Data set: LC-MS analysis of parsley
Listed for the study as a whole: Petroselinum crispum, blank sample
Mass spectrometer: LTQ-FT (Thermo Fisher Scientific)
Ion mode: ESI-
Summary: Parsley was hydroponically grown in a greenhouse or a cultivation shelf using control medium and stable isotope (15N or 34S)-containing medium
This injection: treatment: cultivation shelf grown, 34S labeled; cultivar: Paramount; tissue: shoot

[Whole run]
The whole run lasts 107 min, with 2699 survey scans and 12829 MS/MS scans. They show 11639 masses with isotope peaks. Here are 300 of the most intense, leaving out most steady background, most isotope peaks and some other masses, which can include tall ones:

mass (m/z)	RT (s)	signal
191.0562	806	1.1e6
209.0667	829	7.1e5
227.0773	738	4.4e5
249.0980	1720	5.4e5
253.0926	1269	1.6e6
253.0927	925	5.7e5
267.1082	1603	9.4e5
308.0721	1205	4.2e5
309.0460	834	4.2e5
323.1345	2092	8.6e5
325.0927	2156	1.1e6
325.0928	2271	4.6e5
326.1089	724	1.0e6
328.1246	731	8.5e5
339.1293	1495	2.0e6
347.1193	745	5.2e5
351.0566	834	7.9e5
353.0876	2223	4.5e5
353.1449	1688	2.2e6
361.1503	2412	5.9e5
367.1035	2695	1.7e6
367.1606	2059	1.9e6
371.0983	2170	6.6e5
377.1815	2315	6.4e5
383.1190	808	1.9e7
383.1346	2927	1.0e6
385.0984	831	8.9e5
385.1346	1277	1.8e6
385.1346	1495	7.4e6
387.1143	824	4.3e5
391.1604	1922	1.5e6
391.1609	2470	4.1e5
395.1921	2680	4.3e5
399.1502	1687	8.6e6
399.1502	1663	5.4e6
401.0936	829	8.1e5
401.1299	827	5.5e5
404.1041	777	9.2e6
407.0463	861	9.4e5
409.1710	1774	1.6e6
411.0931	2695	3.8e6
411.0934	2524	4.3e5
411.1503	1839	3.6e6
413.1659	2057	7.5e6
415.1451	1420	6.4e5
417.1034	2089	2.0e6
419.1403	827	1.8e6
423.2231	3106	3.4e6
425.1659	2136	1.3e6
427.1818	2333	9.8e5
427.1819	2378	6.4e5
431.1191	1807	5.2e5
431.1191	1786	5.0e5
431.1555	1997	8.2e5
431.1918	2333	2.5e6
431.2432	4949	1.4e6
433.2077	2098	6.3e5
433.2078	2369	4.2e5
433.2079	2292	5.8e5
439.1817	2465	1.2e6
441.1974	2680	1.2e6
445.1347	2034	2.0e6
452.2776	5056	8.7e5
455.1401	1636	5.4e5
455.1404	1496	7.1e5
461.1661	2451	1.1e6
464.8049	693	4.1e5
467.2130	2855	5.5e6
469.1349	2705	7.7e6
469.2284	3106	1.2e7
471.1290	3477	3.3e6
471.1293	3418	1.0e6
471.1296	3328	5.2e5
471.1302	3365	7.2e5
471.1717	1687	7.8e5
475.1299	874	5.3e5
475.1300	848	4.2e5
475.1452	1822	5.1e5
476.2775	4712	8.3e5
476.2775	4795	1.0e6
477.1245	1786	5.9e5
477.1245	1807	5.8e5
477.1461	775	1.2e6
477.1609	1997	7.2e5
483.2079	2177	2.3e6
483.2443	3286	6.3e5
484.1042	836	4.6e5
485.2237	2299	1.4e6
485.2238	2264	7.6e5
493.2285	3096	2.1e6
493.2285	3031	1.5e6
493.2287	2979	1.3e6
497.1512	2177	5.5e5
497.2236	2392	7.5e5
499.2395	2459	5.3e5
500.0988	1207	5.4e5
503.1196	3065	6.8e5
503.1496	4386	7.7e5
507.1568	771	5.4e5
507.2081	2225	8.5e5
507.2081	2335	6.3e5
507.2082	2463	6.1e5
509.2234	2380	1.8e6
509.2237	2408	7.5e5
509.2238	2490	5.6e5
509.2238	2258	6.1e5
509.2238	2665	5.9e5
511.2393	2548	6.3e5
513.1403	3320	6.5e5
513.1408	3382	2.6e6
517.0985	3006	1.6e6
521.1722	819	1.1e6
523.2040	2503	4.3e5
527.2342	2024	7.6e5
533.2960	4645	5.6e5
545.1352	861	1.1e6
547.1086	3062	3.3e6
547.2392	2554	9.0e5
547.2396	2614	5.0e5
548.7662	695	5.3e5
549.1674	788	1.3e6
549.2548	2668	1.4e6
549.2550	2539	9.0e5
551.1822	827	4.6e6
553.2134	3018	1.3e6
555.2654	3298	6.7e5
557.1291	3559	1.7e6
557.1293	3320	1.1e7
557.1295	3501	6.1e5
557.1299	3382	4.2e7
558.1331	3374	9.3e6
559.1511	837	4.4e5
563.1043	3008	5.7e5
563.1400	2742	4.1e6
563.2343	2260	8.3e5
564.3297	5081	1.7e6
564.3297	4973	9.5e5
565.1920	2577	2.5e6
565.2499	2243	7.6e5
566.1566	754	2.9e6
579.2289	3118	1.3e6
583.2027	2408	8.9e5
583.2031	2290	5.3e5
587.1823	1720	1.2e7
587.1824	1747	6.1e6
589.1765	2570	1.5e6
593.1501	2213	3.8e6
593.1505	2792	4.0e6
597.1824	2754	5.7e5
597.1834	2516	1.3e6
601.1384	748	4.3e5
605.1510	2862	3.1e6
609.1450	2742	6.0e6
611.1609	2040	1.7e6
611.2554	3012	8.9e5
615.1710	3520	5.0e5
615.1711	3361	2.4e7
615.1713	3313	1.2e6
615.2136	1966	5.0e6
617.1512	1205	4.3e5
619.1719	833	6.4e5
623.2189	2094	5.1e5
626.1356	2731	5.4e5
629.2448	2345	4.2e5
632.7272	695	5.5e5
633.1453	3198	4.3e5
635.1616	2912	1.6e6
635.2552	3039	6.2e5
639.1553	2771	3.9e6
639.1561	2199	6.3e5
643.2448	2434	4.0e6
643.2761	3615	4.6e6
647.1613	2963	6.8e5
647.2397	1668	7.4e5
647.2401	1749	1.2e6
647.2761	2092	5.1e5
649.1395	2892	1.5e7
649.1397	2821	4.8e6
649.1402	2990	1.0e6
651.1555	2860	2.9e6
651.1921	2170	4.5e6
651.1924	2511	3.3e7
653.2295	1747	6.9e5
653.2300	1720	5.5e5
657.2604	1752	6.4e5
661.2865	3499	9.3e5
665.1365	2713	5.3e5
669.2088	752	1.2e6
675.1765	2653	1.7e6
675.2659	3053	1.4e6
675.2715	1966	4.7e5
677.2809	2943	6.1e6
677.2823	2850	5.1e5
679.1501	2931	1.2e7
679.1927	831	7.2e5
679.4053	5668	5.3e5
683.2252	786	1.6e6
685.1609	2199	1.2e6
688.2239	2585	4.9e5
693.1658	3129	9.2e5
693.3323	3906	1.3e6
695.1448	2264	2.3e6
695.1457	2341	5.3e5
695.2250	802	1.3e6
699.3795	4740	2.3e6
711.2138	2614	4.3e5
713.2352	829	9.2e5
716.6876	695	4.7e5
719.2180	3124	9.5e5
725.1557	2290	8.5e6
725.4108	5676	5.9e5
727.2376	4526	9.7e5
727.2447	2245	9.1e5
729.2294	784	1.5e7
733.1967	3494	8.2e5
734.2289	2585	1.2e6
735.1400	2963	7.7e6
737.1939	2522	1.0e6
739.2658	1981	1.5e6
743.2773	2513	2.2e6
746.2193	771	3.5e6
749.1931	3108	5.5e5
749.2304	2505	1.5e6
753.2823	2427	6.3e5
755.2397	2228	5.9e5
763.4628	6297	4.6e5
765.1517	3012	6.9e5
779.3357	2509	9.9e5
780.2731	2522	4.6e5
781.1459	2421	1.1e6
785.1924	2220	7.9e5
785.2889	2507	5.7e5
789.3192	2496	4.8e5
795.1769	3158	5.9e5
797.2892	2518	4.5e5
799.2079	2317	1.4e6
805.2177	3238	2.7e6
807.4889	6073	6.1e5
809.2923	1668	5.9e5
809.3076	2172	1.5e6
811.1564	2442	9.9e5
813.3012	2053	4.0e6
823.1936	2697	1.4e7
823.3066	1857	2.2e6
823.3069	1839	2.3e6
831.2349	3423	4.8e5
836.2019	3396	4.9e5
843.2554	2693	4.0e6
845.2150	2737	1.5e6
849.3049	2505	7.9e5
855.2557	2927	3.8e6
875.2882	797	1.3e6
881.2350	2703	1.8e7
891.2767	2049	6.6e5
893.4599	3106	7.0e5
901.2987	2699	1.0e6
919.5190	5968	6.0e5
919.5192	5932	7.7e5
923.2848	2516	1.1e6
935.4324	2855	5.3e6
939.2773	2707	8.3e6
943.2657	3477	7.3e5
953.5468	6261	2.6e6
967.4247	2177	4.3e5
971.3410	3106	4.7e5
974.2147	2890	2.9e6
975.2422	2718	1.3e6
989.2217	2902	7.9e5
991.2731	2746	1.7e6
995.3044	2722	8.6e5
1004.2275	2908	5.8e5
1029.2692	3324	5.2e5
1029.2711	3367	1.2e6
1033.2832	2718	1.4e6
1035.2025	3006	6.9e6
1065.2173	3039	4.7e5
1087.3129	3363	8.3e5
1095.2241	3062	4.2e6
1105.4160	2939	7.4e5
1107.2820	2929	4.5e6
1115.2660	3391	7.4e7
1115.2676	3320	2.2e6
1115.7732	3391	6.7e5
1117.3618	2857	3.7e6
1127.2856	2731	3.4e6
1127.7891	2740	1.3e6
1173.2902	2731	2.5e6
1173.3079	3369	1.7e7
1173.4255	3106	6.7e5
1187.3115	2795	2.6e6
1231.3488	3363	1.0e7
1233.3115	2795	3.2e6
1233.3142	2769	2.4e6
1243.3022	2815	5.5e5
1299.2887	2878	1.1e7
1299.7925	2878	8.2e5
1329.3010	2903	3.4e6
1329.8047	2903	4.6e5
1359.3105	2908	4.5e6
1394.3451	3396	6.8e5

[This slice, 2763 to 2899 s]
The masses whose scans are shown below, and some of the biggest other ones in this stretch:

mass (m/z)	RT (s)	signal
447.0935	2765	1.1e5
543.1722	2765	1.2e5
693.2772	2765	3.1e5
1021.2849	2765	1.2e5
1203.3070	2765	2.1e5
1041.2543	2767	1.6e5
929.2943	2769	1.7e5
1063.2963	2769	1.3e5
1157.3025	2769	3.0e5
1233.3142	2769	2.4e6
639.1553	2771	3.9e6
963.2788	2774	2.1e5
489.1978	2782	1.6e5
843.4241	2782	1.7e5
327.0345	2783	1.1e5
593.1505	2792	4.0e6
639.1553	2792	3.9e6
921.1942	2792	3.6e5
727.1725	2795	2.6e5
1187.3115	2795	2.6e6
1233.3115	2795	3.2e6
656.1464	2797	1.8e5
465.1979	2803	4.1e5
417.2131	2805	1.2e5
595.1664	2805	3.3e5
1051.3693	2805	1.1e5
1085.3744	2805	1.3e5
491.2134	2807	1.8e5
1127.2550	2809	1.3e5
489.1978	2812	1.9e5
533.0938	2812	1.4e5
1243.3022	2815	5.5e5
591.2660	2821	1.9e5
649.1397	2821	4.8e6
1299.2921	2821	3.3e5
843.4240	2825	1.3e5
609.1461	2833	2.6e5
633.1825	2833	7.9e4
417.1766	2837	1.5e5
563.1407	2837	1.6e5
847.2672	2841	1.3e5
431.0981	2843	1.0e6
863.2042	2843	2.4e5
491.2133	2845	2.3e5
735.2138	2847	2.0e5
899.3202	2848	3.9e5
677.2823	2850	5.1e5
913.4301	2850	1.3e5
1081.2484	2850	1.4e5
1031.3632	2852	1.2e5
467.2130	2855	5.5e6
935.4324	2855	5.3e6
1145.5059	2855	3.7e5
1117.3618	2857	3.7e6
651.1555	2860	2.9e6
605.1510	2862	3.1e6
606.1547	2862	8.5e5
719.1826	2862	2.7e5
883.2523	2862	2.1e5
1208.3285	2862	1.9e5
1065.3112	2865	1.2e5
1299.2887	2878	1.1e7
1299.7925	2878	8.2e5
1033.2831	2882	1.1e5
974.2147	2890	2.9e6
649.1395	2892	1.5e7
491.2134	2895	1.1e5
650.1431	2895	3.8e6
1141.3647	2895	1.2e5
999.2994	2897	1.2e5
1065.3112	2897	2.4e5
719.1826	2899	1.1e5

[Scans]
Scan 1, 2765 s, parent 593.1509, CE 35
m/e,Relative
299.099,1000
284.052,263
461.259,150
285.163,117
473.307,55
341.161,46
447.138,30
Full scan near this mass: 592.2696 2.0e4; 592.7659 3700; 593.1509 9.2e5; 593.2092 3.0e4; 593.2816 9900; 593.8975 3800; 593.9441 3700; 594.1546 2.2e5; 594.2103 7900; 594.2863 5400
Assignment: Best ion formula, uncertain: C27H29O15-. A better scan would help confirm this.
Annotated peaks:
- 299.099 C10H19O10-
Structure candidates for C26H28O13 [M+HCOO]-, most likely first:
- 14% COc1ccc2c(c1OC)OC1c3ccc(OC4OC(COC(=O)CC(=O)O)C(O)C(O)C4O)cc3OCC21
- 86% something else

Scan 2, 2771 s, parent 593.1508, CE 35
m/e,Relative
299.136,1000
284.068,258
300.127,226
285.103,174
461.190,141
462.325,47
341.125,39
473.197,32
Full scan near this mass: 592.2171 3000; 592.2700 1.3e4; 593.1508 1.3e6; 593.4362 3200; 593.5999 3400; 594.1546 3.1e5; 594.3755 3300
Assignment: Best ion formula, uncertain: C27H29O15-. A better scan would help confirm this.

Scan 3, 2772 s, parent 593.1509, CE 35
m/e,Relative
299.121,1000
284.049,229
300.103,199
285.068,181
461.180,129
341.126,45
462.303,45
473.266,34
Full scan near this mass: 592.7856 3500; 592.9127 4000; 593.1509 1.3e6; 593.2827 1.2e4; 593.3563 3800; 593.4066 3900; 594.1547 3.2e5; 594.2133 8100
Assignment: Best ion formula, uncertain: C27H29O15-. A better scan would help confirm this. Some main peaks are unassigned, so the spectrum may be mixed.

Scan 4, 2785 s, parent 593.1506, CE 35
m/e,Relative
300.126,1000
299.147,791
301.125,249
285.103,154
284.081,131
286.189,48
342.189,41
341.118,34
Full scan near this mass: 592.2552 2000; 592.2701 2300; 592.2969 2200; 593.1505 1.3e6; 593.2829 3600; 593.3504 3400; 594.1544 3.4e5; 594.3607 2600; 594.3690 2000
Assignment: Best ion formula, uncertain: C27H29O15-. This ion alone may not settle the call. Some main peaks are unassigned, so the spectrum may be mixed.

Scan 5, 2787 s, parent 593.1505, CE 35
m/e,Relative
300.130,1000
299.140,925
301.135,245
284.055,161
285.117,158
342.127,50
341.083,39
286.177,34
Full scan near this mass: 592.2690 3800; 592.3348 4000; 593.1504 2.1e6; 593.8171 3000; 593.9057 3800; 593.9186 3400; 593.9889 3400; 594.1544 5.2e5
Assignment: Best ion formula, uncertain: C27H29O15-. This ion alone may not settle the call. Some main peaks are unassigned, so the spectrum may be mixed.

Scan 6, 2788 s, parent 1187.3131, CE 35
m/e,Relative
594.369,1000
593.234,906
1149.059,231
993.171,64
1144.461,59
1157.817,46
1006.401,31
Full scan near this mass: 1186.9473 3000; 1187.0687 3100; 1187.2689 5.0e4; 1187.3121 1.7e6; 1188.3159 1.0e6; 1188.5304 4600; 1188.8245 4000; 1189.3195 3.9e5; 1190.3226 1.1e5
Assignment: Best ion formula, uncertain: C54H59O30-. This ion alone may not settle the call. Some main peaks are unassigned, so the spectrum may be mixed.

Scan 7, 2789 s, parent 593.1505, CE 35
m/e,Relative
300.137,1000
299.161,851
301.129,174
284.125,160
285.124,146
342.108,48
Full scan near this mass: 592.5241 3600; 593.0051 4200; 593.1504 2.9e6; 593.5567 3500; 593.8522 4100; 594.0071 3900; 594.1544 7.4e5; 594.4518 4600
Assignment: Best ion formula, uncertain: C27H29O15-. This ion alone may not settle the call.
Annotated peaks:
- 300.137 C18H20O4-•
- 301.129 C14H21O7-

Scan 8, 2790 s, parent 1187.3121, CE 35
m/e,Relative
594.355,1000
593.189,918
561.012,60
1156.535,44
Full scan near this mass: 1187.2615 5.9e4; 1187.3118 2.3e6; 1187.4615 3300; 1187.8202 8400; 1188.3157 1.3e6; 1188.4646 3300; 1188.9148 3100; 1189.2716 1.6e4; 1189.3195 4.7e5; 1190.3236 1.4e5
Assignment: Best ion formula, uncertain: C54H59O30-. This ion alone may not settle the call. Some main peaks are unassigned, so the spectrum may be mixed.

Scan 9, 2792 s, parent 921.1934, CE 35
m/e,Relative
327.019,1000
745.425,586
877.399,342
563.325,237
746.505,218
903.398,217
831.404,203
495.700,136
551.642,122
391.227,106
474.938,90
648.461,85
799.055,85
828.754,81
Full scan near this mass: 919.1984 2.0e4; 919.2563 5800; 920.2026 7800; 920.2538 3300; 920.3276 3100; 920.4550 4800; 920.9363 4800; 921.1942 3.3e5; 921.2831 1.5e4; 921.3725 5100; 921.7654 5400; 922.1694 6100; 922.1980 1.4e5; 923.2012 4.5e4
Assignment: Best ion formula, uncertain: C40H41O25-. Some main peaks are unassigned, so the spectrum may be mixed.

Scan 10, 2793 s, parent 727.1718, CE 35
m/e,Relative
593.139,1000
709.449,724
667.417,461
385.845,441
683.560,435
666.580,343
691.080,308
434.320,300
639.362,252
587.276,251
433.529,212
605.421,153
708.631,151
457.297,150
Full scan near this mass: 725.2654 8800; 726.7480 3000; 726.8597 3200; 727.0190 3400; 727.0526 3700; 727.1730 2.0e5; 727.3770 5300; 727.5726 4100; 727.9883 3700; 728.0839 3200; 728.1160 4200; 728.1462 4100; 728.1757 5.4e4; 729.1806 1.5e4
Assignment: Best ion formula, uncertain: C31H35O20-. Some main peaks are unassigned, so the spectrum may be mixed.

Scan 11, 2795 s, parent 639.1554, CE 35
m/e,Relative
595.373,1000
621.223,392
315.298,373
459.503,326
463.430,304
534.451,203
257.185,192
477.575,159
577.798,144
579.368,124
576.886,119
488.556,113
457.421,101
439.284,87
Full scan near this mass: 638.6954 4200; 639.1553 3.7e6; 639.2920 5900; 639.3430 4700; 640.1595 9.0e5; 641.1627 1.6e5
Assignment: This mass peaks at the same time as that of scan 1, and the two masses fit one molecule, C27H30O15, as [M-H]- there and [M+HCOO]- here. The ion is then C28H31O17-.

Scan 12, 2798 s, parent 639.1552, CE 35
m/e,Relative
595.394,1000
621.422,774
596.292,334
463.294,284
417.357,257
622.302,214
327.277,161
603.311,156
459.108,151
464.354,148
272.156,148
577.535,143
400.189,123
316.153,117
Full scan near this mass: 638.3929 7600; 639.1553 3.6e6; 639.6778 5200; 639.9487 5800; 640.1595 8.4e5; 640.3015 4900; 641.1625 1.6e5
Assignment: This mass peaks at the same time as that of scan 1, and together they fit one molecule, C27H30O15, as [M-H]- there and [M+HCOO]- here. The ion is then C28H31O17-.

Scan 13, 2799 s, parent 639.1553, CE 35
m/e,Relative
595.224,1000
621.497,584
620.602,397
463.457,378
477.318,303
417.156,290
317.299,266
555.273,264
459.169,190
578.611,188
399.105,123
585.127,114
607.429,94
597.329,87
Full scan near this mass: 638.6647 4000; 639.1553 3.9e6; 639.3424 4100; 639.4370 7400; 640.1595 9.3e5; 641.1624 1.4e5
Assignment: This mass peaks at the same time as that of scan 1, and the two masses fit one molecule, C27H30O15, as [M-H]- there and [M+HCOO]- here. The ion is then C28H31O17-.

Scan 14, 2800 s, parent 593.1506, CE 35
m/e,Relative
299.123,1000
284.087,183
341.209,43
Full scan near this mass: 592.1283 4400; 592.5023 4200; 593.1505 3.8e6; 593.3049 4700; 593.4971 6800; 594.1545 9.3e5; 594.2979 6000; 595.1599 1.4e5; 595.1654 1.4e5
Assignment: The ion is C27H29O15-. A better scan would help confirm this. Some main peaks are unassigned, so the spectrum may be mixed.

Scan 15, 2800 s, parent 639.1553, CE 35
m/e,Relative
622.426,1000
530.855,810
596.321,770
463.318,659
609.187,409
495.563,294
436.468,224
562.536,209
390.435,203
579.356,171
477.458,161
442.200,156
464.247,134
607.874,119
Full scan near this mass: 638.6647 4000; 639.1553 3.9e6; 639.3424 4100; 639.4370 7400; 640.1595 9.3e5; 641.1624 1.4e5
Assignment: This mass peaks at the same time as that of scan 1, and together they fit one molecule, C27H30O15, as [M-H]- there and [M+HCOO]- here. So this ion is probably C28H31O17-.

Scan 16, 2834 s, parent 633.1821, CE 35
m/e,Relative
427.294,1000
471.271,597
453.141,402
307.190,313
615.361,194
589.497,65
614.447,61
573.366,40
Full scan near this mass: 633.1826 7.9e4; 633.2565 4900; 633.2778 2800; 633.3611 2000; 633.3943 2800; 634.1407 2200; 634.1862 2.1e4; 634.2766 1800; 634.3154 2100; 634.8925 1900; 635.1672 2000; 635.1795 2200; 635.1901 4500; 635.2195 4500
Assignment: Best ion formula, uncertain: C30H33O15-. Some main peaks are unassigned, so the spectrum may be mixed.

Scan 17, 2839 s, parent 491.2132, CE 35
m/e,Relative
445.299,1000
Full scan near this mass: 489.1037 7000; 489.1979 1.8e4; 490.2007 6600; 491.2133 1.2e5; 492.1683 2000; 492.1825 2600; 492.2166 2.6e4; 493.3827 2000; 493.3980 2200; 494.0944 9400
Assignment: Best ion formula, uncertain: C22H35O12-. A better scan would help confirm this. Some main peaks are unassigned, so the spectrum may be mixed.

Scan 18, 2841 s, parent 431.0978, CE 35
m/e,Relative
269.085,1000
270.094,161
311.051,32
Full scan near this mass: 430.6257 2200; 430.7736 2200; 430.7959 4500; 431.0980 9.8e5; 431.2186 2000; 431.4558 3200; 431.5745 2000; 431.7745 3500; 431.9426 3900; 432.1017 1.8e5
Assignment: Best ion formula, uncertain: C21H19O10-. A better scan would help confirm this.

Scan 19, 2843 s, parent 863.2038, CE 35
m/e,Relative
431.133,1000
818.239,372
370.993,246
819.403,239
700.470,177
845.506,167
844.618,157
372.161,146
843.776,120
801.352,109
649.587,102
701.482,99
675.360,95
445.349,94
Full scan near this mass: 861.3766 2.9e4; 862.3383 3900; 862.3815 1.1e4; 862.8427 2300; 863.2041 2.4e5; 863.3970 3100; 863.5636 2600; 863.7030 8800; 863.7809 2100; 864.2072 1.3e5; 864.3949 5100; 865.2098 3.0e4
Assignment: Best ion formula, uncertain: C42H39O20-. Some main peaks are unassigned, so the spectrum may be mixed.

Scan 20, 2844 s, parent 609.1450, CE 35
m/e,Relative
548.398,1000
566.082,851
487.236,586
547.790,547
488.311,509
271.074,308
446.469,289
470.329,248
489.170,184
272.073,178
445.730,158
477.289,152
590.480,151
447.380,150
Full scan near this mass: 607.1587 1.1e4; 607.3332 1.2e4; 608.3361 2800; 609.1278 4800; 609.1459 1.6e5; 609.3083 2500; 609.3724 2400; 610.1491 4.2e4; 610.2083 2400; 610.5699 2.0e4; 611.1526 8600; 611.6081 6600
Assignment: Best ion formula, uncertain: C27H29O16-. Some main peaks are unassigned, so the spectrum may be mixed.

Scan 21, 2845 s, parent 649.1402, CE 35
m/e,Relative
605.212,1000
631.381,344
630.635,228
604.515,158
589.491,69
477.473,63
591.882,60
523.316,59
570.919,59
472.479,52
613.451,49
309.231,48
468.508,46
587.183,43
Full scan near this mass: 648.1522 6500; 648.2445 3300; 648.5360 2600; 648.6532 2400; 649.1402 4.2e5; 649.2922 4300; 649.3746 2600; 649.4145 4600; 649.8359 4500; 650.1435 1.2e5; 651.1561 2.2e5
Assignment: Best ion formula, uncertain: C29H29O17-. A better scan would help confirm this. Some main peaks are unassigned, so the spectrum may be mixed.

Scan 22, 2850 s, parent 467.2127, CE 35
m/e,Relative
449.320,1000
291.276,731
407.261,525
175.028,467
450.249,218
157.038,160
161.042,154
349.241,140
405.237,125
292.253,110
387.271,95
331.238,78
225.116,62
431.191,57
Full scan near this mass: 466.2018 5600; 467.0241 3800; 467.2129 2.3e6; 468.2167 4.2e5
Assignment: Best ion formula, uncertain: C20H35O12-. Some main peaks are unassigned, so the spectrum may be mixed.

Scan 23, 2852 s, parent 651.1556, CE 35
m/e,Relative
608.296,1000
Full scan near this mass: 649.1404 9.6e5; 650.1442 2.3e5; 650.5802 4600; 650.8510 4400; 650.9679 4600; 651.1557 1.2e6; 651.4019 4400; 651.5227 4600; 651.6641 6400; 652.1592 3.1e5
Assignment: The ion is C29H31O17-. This ion alone may not settle the call. Some main peaks are unassigned, so the spectrum may be mixed.

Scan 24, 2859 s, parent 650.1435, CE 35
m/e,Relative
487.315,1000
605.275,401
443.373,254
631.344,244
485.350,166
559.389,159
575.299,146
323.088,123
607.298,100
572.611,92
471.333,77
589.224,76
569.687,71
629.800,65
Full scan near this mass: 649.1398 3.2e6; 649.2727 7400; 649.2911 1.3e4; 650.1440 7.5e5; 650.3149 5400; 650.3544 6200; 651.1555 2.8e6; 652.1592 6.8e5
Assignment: Best ion formula, uncertain: C29H29O17-. The selected precursor is its M+1 isotope peak.

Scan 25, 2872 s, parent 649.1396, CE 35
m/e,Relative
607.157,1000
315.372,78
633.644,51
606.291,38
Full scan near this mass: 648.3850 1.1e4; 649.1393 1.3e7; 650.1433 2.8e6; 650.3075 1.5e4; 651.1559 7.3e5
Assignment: Best ion formula, uncertain: C29H29O17-. A better scan would help confirm this. Some main peaks are unassigned, so the spectrum may be mixed.

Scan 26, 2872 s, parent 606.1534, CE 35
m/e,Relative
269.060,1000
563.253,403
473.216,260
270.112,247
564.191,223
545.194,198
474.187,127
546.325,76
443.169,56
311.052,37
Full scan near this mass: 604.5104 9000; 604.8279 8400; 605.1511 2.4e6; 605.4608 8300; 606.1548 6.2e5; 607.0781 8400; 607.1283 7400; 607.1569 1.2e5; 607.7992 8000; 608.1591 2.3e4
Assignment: Ion C28H29O15-, likely [M-H]- of C28H30O15; structure open. The selected precursor is its M+1 isotope peak.

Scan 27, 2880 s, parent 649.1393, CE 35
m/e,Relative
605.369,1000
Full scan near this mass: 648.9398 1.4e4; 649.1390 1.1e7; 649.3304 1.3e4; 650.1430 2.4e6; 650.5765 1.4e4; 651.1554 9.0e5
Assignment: Best ion formula, uncertain: C29H29O17-. This ion alone may not settle the call. Some main peaks are unassigned, so the spectrum may be mixed.

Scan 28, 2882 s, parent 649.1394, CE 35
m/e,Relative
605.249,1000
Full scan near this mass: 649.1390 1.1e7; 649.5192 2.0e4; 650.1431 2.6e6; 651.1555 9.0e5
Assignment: Best ion formula, uncertain: C29H29O17-. This ion alone may not settle the call. Some main peaks are unassigned, so the spectrum may be mixed.

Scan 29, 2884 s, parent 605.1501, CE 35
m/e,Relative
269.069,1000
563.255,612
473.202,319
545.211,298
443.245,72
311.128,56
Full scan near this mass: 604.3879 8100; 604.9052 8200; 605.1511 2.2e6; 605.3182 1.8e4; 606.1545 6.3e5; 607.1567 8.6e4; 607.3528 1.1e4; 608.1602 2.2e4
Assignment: Best ion formula, uncertain: C28H29O15-. Some main peaks are unassigned, so the spectrum may be mixed.

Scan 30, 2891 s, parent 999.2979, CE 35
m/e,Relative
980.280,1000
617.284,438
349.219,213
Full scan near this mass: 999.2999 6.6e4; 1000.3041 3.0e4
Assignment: Best ion formula, uncertain: C44H55O26-.
Annotated peaks:
- 617.284 C29H45O14-
- 980.280 C44H52O25-•

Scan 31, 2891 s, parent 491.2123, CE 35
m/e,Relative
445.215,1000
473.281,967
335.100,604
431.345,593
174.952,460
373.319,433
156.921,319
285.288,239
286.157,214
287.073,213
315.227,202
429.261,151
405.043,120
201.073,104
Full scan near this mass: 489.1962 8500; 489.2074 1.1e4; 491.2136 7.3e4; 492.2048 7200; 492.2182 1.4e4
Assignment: Best ion formula, uncertain: C22H35O12-. Some main peaks are unassigned, so the spectrum may be mixed.

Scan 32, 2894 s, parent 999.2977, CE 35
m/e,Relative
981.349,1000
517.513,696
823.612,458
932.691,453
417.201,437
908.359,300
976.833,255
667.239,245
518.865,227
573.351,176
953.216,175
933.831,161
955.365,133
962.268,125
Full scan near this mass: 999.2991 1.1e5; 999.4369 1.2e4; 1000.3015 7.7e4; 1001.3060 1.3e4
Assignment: Best ion formula, uncertain: C44H55O26-. A better scan would help confirm this. Some main peaks are unassigned, so the spectrum may be mixed.

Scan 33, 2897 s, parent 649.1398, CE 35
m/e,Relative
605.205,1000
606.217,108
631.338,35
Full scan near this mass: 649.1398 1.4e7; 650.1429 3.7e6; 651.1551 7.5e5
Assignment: Best ion formula, uncertain: C29H29O17-. A better scan would help confirm this. Some main peaks are unassigned, so the spectrum may be mixed.

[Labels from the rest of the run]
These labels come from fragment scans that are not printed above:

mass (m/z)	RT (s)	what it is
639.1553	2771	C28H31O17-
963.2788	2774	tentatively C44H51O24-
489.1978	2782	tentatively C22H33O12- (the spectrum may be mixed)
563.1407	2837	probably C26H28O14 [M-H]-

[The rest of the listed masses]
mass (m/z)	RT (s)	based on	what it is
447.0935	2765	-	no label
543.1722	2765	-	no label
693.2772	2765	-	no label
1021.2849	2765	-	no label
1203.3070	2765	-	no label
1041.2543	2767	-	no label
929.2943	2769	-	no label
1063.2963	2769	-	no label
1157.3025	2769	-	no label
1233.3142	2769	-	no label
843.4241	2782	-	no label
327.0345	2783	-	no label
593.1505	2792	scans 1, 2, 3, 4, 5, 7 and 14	tentatively C27H29O15-, which with 639.1553 and 656.1464 fits [M-H]- of C27H30O15
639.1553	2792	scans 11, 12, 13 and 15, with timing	probably [M+HCOO]- of the molecule that gives 593.1505 (tentatively C27H30O15)
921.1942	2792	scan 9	tentatively C40H41O25- (the spectrum may be mixed)
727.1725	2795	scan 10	tentatively C31H35O20- (the spectrum may be mixed)
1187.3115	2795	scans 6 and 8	tentatively C54H59O30- (the spectrum may be mixed)
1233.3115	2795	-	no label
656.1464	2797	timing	probably [M+NO3]- of the molecule that gives 593.1505 (tentatively C27H30O15)
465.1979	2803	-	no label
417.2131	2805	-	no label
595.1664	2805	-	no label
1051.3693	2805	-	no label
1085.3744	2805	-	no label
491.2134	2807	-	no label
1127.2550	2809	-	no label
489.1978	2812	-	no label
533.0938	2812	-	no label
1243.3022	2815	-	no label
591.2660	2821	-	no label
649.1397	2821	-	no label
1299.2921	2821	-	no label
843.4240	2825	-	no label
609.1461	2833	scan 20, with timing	probably [M+HCOO]- of the molecule that gives 563.1407 (C26H28O14)
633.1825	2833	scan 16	tentatively C30H33O15- (the spectrum may be mixed)
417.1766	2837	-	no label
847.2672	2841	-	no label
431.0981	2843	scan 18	tentatively C21H19O10-
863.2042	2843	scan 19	tentatively C42H39O20- (the spectrum may be mixed)
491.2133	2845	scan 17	tentatively C22H35O12- (the spectrum may be mixed)
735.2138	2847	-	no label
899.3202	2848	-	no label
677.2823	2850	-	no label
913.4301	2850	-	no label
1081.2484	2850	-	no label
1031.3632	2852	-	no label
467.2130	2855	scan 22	tentatively C20H35O12- (the spectrum may be mixed)
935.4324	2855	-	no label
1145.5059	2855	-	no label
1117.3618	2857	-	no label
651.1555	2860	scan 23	probably C29H31O17- (the spectrum may be mixed)
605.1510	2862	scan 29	tentatively C28H29O15- (the spectrum may be mixed)
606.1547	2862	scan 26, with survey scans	probably an isotope peak of 605.1510
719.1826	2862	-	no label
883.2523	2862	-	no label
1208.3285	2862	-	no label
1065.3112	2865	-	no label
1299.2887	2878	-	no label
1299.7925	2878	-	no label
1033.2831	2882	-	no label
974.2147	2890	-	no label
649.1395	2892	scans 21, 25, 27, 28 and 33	tentatively C29H29O17- (the spectrum may be mixed)
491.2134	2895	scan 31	tentatively C22H35O12- (the spectrum may be mixed)
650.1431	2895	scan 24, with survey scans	probably an isotope peak of 649.1395
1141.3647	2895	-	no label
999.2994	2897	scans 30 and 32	tentatively C44H55O26-
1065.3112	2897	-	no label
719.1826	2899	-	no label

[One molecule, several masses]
- At 2792 s, 3 masses probably come from one molecule, C27H30O15: 593.1505 [M-H]-, 639.1553 [M+HCOO]- and 656.1464 [M+NO3]-.
- At 2837 s, 2 masses probably come from one molecule, C26H28O14: 563.1407 [M-H]- and 609.1461 [M+HCOO]-.